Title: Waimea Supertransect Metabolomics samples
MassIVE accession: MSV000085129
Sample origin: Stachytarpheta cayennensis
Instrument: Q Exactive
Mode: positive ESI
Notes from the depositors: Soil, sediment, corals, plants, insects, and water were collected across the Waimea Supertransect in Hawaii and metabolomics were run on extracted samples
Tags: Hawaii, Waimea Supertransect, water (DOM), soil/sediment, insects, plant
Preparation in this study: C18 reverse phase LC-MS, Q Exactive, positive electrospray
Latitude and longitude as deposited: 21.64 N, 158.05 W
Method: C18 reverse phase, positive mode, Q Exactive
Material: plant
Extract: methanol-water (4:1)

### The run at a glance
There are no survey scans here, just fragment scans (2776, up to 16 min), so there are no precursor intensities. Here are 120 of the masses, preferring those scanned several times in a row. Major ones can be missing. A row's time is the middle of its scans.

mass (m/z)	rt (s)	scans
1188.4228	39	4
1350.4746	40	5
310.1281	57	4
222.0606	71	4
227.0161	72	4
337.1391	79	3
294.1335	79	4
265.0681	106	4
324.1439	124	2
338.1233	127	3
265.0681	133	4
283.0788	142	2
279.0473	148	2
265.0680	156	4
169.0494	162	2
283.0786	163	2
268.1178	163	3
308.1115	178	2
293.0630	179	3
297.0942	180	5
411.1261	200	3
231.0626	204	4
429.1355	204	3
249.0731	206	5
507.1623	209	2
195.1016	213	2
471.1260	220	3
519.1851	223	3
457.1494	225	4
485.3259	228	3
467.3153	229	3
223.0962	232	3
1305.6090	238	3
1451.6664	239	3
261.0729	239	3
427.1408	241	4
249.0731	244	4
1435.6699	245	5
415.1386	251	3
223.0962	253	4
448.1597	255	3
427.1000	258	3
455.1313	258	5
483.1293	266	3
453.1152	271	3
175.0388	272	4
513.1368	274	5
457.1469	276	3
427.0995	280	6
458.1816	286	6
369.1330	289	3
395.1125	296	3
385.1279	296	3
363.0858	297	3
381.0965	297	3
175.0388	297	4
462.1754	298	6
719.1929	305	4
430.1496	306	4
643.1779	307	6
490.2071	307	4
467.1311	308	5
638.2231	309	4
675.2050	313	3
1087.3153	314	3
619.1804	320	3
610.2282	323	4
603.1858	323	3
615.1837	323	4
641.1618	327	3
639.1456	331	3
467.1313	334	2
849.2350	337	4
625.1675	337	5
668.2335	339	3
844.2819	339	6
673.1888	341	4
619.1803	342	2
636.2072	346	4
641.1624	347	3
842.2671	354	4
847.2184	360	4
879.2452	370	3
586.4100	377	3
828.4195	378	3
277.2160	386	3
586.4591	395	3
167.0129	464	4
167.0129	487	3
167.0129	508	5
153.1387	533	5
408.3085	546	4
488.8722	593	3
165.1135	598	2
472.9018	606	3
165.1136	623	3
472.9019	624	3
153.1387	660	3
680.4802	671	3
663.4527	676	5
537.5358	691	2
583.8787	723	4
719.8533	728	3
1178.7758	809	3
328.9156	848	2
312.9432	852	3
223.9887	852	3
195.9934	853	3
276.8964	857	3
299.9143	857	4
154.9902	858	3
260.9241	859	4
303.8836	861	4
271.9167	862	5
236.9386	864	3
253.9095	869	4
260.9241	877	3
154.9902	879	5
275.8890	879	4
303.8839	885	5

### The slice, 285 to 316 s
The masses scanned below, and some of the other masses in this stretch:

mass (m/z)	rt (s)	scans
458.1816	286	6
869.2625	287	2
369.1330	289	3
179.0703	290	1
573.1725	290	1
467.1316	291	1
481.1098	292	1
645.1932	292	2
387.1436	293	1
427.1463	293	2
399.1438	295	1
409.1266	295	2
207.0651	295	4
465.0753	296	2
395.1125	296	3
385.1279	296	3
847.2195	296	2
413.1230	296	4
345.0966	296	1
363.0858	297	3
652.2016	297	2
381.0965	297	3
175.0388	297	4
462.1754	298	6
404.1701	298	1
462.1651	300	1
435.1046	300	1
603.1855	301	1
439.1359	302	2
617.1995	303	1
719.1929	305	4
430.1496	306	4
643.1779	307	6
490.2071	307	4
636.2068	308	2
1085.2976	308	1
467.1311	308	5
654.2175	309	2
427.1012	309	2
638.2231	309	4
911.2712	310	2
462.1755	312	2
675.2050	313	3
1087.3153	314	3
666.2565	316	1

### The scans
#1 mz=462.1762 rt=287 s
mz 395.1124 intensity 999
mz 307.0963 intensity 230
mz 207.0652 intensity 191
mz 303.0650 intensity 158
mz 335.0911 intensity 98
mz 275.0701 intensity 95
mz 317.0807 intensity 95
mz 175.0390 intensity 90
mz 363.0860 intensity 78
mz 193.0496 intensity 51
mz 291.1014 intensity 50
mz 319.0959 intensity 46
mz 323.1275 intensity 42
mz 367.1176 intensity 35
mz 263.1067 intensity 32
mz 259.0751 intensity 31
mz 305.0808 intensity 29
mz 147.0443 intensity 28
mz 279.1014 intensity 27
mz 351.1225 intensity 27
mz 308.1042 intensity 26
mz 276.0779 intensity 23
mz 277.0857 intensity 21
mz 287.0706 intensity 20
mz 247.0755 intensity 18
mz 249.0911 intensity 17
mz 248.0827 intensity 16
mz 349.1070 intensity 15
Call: Ion C23H28NO9+, likely [M+NH4]+ of C23H24O9; structure open.
Assigned peaks: 175.0390 C10H7O3+; 193.0496 C10H9O4+; 207.0652 C11H11O4+; 317.0807 C20H13O4+; 323.1275 C20H19O4+; 335.0911 C20H15O5+; 363.0860 C21H15O6+; 395.1124 C22H19O7+

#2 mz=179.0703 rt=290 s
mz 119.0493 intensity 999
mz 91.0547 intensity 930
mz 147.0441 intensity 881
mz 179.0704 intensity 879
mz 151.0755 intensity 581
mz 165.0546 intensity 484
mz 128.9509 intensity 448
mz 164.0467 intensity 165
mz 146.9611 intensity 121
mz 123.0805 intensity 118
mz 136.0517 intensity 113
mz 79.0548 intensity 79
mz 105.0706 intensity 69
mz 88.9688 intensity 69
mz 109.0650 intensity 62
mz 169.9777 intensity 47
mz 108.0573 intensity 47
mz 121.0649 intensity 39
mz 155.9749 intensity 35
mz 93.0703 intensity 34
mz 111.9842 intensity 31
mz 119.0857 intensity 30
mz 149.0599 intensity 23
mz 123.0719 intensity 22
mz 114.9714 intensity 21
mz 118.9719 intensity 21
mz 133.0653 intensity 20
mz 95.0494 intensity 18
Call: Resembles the [M+H-H2O]+ spectrum of IsoFerulic acid (COc1ccc(C=CC(=O)O)cc1O, m/z 177.0546); the precursor differs by +H2. Ion formula C10H11O3+. Suggests two more hydrogens (a reduced form). The formula is firmer than the structure.
Assigned peaks: 79.0548 C6H7+; 91.0547 C7H7+; 93.0703 C7H9+; 105.0706 C8H9+; 109.0650 C7H9O+; 119.0493 C8H7O+; 121.0649 C8H9O+; 123.0805 C8H11O+; 133.0653 C9H9O+; 136.0517 C8H8O2+•; 147.0441 C9H7O2+; 149.0599 C9H9O2+; 151.0755 C9H11O2+; 164.0467 C9H8O3+•; 165.0546 C9H9O3+; 179.0704 precursor

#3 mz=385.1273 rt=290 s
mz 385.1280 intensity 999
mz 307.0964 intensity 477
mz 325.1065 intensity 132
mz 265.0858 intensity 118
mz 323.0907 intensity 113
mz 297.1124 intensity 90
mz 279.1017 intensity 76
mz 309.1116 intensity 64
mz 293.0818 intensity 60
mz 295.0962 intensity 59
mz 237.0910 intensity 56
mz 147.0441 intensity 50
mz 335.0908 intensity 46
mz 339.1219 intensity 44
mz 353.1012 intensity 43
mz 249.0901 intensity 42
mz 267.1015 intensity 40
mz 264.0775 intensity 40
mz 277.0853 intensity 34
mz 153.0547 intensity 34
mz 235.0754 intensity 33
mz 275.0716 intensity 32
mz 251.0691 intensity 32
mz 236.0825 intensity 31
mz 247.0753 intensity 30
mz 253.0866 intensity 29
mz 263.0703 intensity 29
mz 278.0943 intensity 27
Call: Ion formula C21H21O7+; adduct and structure open.
Assigned peaks: 147.0441 C9H7O2+; 153.0547 C8H9O3+; 235.0754 C16H11O2+; 237.0910 C16H13O2+; 247.0753 C17H11O2+; 253.0866 C16H13O3+; 263.0703 C17H11O3+; 265.0858 C17H13O3+; 267.1015 C17H15O3+; 275.0716 C18H11O3+; 279.1017 C18H15O3+; 293.0818 C18H13O4+; 295.0962 C18H15O4+; 297.1124 C18H17O4+; 307.0964 C19H15O4+; 385.1280 precursor

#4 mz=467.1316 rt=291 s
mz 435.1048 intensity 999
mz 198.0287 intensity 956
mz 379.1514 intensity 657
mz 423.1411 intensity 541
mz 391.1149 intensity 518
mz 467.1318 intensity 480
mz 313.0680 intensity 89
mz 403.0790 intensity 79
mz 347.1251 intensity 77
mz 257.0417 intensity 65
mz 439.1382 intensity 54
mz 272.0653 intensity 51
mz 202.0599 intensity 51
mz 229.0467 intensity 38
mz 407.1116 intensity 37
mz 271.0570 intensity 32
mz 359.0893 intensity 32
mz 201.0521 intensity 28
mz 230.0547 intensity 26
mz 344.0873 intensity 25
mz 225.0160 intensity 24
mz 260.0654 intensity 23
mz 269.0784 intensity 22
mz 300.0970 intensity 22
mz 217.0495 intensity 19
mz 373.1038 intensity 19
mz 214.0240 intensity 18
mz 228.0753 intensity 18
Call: Ion C23H24NaO9+, likely [M+Na]+ of C23H24O9; structure open.
Assigned peaks: 198.0287 C10H7NaO3+•; 257.0417 C12H10NaO5+; 313.0680 C15H14NaO6+; 347.1251 C20H20NaO4+; 379.1514 C21H24NaO5+; 391.1149 C21H20NaO6+; 423.1411 C22H24NaO7+; 435.1048 C22H20NaO8+; 439.1382 C22H24NaO8+; 467.1318 precursor

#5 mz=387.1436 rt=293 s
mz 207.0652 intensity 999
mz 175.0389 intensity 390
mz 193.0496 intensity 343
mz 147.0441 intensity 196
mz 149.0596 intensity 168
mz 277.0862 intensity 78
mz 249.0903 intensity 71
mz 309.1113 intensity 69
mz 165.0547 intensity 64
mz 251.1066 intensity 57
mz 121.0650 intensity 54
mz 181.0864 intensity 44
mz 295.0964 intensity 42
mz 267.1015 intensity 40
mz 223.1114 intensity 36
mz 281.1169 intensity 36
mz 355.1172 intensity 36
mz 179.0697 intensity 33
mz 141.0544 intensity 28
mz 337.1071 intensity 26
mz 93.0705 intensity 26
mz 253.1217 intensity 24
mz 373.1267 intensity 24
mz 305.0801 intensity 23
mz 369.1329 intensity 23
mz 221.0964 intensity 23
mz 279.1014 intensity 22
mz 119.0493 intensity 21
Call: Ion C21H23O7+, likely [M+H]+ of C21H22O7; structure open.
Assigned peaks: 121.0650 C8H9O+; 147.0441 C9H7O2+; 149.0596 C9H9O2+; 165.0547 C9H9O3+; 175.0389 C10H7O3+; 181.0864 C10H13O3+; 193.0496 C10H9O4+; 207.0652 C11H11O4+; 251.1066 C17H15O2+; 267.1015 C17H15O3+; 277.0862 C18H13O3+; 295.0964 C18H15O4+

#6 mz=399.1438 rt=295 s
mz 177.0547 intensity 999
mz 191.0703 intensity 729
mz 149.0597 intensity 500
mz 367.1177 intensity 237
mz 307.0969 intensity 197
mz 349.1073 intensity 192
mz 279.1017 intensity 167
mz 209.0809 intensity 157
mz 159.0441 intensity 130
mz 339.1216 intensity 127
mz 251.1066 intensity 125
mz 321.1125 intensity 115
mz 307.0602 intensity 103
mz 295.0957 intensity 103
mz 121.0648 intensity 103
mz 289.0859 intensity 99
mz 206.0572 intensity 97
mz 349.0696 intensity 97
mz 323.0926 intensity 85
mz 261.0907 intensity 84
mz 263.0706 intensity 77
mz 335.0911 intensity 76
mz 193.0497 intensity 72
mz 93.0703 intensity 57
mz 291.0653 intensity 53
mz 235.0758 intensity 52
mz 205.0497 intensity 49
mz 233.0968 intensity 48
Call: Tentative composition C22H23O7+.
Assigned peaks: 93.0703 C7H9+; 121.0648 C8H9O+; 149.0597 C9H9O2+; 159.0441 C10H7O2+; 177.0547 C10H9O3+; 191.0703 C11H11O3+; 193.0497 C10H9O4+; 205.0497 C11H9O4+; 209.0809 C11H13O4+; 233.0968 C17H13O+; 235.0758 C16H11O2+; 251.1066 C17H15O2+; 261.0907 C18H13O2+; 263.0706 C17H11O3+; 279.1017 C18H15O3+; 289.0859 C19H13O3+; 307.0969 C19H15O4+; 321.1125 C20H17O4+; 323.0926 C19H15O5+; 335.0911 C20H15O5+; 349.1073 C21H17O5+; 367.1177 C21H19O6+

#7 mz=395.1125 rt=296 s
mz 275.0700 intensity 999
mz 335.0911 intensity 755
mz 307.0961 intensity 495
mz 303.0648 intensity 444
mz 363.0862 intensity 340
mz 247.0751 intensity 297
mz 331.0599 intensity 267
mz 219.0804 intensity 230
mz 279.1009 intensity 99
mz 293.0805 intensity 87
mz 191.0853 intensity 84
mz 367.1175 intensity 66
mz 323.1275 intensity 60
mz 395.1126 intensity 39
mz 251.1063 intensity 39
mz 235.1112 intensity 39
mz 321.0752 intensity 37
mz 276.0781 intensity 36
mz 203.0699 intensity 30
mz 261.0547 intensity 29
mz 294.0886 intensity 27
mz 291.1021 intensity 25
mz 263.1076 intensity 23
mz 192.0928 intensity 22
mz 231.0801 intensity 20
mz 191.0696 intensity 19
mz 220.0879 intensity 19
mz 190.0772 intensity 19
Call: Ion formula C22H19O7+; adduct and structure open.
Assigned peaks: 191.0853 C15H11+; 219.0804 C16H11O+; 247.0751 C17H11O2+; 275.0700 C18H11O3+; 293.0805 C18H13O4+; 303.0648 C19H11O4+; 307.0961 C19H15O4+; 323.1275 C20H19O4+; 331.0599 C20H11O5+; 335.0911 C20H15O5+; 363.0862 C21H15O6+; 367.1175 C21H19O6+; 395.1126 precursor

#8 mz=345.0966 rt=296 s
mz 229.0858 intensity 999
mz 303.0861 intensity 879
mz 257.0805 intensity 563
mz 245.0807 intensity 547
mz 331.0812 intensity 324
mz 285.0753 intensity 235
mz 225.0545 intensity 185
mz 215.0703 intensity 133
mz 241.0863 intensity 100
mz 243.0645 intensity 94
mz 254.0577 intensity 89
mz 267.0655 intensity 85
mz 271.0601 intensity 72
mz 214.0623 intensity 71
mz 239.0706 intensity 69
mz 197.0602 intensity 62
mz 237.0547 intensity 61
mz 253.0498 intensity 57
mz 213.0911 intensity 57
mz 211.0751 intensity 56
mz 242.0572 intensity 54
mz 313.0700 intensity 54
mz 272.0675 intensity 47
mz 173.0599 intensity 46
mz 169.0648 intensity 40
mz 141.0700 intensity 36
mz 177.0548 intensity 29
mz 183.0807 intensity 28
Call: Ion C18H17O7+, likely [M+H]+ of C18H16O7; structure open.
Assigned peaks: 169.0648 C12H9O+; 173.0599 C11H9O2+; 197.0602 C13H9O2+; 211.0751 C14H11O2+; 213.0911 C14H13O2+; 215.0703 C13H11O3+; 225.0545 C14H9O3+; 229.0858 C14H13O3+; 237.0547 C15H9O3+; 239.0706 C15H11O3+; 241.0863 C15H13O3+; 245.0807 C14H13O4+; 253.0498 C15H9O4+; 257.0805 C15H13O4+; 267.0655 C16H11O4+; 271.0601 C15H11O5+; 285.0753 C16H13O5+; 303.0861 C16H15O6+; 331.0812 C17H15O7+
Chance of each structure for C18H16O7 [M+H]+: 0.10 Trypacidin, COC(=O)C1=CC(=O)C=C(OC)C12Oc1cc(C)cc(OC)c1C2=O; 0.05 COC(=O)C12Oc3cc(C)cc(O)c3C(=O)C1=CC=CC2OC(C)=O; 0.03 COC(=O)c1c(O)cc2c(c1C)Oc1cc(OC)cc(C)c1C(=O)O2 (in silico); 0.82 something else

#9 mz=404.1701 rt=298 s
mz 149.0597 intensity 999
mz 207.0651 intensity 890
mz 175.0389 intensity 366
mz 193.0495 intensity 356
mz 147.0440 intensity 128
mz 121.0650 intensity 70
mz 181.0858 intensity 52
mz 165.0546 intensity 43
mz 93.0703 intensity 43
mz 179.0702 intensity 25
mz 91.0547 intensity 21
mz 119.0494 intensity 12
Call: Ion formula C21H26NO7+; adduct and structure open.
Assigned peaks: 93.0703 C7H9+; 121.0650 C8H9O+; 147.0440 C9H7O2+; 149.0597 C9H9O2+; 165.0546 C9H9O3+; 175.0389 C10H7O3+; 181.0858 C10H13O3+; 193.0495 C10H9O4+; 207.0651 C11H11O4+

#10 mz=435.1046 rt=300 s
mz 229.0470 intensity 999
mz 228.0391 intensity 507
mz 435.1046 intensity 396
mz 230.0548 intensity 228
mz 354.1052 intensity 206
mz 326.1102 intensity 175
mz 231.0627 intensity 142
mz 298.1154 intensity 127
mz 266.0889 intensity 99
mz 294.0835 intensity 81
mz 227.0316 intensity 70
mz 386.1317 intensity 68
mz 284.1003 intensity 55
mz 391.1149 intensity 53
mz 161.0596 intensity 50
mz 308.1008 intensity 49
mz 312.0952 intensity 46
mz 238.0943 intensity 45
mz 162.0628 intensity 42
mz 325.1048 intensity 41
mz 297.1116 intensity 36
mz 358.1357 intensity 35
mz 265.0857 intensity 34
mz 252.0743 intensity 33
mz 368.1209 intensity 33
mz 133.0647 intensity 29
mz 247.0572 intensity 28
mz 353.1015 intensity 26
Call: Ion formula C22H20NaO8+; adduct and structure open. Possibly formed in the source.
Assigned peaks: 161.0596 C10H9O2+; 227.0316 C11H8NaO4+; 228.0391 C11H9NaO4+•; 229.0470 C11H10NaO4+; 230.0548 C11H11NaO4+•; 231.0627 C11H12NaO4+; 391.1149 C21H20NaO6+; 435.1046 precursor

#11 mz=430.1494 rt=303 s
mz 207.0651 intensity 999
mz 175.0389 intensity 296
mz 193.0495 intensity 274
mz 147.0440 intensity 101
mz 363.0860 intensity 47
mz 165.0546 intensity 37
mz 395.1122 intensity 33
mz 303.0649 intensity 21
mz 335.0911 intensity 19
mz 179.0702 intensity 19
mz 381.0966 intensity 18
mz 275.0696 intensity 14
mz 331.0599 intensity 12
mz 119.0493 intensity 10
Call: Ion formula C22H24NO8+; adduct and structure open.
Assigned peaks: 147.0440 C9H7O2+; 175.0389 C10H7O3+; 193.0495 C10H9O4+; 207.0651 C11H11O4+; 363.0860 C21H15O6+

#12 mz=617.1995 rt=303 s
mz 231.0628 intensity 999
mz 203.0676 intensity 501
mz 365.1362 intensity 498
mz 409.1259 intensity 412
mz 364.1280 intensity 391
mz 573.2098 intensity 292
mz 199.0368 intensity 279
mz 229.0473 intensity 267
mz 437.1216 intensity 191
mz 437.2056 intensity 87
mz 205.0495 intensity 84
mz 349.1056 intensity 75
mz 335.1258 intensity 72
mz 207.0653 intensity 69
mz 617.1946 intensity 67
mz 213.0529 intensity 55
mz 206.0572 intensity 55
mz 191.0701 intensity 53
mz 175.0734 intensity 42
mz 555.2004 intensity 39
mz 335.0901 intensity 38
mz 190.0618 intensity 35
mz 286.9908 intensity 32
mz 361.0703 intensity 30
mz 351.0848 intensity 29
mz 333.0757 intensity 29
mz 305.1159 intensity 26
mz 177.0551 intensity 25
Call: Ion C32H34NaO11+, likely [M+Na]+ of C32H34O11; structure open.
Assigned peaks: 175.0734 C9H12NaO2+; 191.0701 C11H11O3+; 199.0368 C10H8NaO3+; 203.0676 C10H12NaO3+; 205.0495 C11H9O4+; 207.0653 C11H11O4+; 213.0529 C11H10NaO3+; 229.0473 C11H10NaO4+; 231.0628 C11H12NaO4+; 335.1258 C19H20NaO4+; 349.1056 C19H18NaO5+; 364.1280 C20H21NaO5+•; 365.1362 C20H22NaO5+; 409.1259 C21H22NaO7+; 437.1216 C22H22NaO8+; 573.2098 C31H34NaO9+; 617.1946 precursor

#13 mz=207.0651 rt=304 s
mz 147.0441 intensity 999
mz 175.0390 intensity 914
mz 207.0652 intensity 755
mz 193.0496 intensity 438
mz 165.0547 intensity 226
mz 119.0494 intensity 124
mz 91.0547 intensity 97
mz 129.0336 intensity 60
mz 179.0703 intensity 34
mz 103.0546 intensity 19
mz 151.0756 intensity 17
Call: Ion formula C11H11O4+; adduct and structure open.
Assigned peaks: 91.0547 C7H7+; 119.0494 C8H7O+; 129.0336 C9H5O+; 147.0441 C9H7O2+; 165.0547 C9H9O3+; 175.0390 C10H7O3+; 193.0496 C10H9O4+; 207.0652 precursor

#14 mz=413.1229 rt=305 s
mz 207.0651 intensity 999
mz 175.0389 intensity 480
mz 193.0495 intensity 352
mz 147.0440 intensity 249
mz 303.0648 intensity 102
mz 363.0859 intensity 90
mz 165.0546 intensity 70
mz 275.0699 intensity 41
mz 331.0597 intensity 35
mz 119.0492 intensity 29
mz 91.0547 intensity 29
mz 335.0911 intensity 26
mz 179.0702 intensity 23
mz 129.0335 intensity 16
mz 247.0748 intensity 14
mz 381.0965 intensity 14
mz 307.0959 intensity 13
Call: Tentative composition C22H21O8+.
Assigned peaks: 147.0440 C9H7O2+; 165.0546 C9H9O3+; 175.0389 C10H7O3+; 193.0495 C10H9O4+; 207.0651 C11H11O4+; 275.0699 C18H11O3+; 303.0648 C19H11O4+; 363.0859 C21H15O6+

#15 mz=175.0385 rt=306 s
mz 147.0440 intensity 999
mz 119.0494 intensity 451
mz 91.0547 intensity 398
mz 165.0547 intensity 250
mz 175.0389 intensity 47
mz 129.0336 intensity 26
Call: Ion formula C10H7O3+; adduct and structure open.
Assigned peaks: 91.0547 C7H7+; 119.0494 C8H7O+; 147.0440 C9H7O2+; 175.0389 precursor

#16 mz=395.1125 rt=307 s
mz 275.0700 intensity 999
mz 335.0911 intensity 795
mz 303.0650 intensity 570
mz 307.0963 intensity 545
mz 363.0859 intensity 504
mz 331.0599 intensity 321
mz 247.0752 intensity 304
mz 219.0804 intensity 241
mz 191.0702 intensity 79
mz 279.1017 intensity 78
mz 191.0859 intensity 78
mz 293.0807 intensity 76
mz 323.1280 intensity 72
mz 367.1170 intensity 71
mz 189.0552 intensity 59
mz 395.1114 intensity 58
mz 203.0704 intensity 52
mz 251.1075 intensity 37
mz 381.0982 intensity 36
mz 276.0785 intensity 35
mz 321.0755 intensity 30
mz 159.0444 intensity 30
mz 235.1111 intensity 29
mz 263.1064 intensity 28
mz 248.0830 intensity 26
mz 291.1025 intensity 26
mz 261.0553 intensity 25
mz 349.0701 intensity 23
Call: Ion formula C22H19O7+; adduct and structure open.
Assigned peaks: 189.0552 C11H9O3+; 191.0702 C11H11O3+; 191.0859 C15H11+; 203.0704 C12H11O3+; 219.0804 C16H11O+; 247.0752 C17H11O2+; 275.0700 C18H11O3+; 279.1017 C18H15O3+; 293.0807 C18H13O4+; 303.0650 C19H11O4+; 307.0963 C19H15O4+; 323.1280 C20H19O4+; 331.0599 C20H11O5+; 335.0911 C20H15O5+; 363.0859 C21H15O6+; 395.1114 precursor

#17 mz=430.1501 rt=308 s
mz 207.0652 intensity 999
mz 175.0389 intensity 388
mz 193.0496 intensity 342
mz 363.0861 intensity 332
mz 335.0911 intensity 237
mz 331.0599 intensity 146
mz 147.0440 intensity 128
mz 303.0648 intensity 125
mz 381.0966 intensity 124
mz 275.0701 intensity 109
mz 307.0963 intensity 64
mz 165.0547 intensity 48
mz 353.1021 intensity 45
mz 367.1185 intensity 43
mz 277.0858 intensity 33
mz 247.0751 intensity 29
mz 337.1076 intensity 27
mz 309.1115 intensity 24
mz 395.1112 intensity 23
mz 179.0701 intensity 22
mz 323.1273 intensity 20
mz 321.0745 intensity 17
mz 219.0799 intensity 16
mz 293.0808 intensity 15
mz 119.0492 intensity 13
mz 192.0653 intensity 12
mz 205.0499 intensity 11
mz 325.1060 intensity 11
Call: Ion formula C22H24NO8+; adduct and structure open.
Assigned peaks: 147.0440 C9H7O2+; 165.0547 C9H9O3+; 175.0389 C10H7O3+; 193.0496 C10H9O4+; 207.0652 C11H11O4+; 303.0648 C19H11O4+; 307.0963 C19H15O4+; 331.0599 C20H11O5+; 335.0911 C20H15O5+; 353.1021 C20H17O6+; 363.0861 C21H15O6+; 367.1185 C21H19O6+; 381.0966 C21H17O7+

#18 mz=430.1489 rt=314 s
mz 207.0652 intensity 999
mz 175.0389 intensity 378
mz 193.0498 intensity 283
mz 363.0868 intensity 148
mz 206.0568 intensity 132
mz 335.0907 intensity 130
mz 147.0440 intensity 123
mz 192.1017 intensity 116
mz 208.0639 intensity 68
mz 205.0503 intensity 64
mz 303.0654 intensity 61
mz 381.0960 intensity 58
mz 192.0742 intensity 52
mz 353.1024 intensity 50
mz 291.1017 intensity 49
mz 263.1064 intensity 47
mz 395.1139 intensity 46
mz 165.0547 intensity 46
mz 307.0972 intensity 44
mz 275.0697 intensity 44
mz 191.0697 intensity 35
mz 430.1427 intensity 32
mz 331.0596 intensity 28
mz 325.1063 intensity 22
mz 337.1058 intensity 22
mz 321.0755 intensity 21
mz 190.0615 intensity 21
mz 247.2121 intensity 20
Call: Ion formula C22H24NO8+; adduct and structure open.
Assigned peaks: 147.0440 C9H7O2+; 165.0547 C9H9O3+; 175.0389 C10H7O3+; 192.1017 C11H14NO2+; 193.0498 C10H9O4+; 205.0503 C11H9O4+; 206.0568 C11H10O4+•; 207.0652 C11H11O4+; 263.1064 C18H15O2+; 291.1017 C19H15O3+; 303.0654 C19H11O4+; 307.0972 C19H15O4+; 353.1024 C20H17O6+; 363.0868 C21H15O6+; 395.1139 C22H19O7+

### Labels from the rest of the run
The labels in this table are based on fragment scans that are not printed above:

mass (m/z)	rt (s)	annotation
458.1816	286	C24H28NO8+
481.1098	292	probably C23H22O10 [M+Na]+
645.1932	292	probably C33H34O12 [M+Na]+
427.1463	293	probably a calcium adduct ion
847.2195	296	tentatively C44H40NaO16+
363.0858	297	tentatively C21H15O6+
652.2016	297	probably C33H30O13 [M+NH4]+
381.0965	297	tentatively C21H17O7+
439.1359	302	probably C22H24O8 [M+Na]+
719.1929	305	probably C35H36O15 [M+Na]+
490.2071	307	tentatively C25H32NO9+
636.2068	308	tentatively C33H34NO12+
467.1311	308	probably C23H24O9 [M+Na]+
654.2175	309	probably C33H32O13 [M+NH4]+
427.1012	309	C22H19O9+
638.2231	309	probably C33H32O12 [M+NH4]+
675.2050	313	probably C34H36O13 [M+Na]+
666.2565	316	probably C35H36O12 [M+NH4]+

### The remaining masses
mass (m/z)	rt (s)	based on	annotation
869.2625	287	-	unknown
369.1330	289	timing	probably [M+H-H2O]+ of the molecule that gives 387.1436 (C21H22O7)
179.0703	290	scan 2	C10H11O3+
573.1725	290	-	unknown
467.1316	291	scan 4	probably C23H24O9 [M+Na]+
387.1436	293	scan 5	probably C21H22O7 [M+H]+
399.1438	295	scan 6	tentatively C22H23O7+
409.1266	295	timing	probably [M+Na]+ of the molecule that gives 387.1436 (C21H22O7)
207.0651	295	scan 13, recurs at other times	C11H11O4+ (perhaps background, or a peak's tail)
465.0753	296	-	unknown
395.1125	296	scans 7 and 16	C22H19O7+
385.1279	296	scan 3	C21H21O7+
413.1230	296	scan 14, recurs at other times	tentatively C22H21O8+ (perhaps background, or a peak's tail)
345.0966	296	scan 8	probably C18H16O7 [M+H]+
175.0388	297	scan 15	C10H7O3+
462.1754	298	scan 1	probably C23H24O9 [M+NH4]+
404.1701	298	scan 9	C21H26NO7+
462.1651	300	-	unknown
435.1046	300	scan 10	probably C22H20NaO8+
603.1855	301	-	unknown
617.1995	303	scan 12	probably C32H34O11 [M+Na]+
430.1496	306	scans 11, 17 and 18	C22H24NO8+
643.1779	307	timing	probably [M+Na]+ of the molecule that gives 638.2231 (C33H32O12)
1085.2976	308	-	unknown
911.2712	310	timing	probably [2M+Na]+ of the molecule that gives 467.1311 (C23H24O9)
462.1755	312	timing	probably [M+NH4]+ of the molecule that gives 467.1311 (C23H24O9)
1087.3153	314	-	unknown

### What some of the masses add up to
- At 293 s, 3 masses probably come from one molecule, C21H22O7: 387.1436 [M+H]+, 409.1266 [M+Na]+ and 369.1330 [M+H-H2O]+.
- At 308 s, 3 masses probably come from one molecule, C23H24O9: 467.1311 [M+Na]+, 462.1755 [M+NH4]+ and 911.2712 [2M+Na]+.
- At 309 s, 2 masses probably come from one molecule, C33H32O12: 638.2231 [M+NH4]+ and 643.1779 [M+Na]+.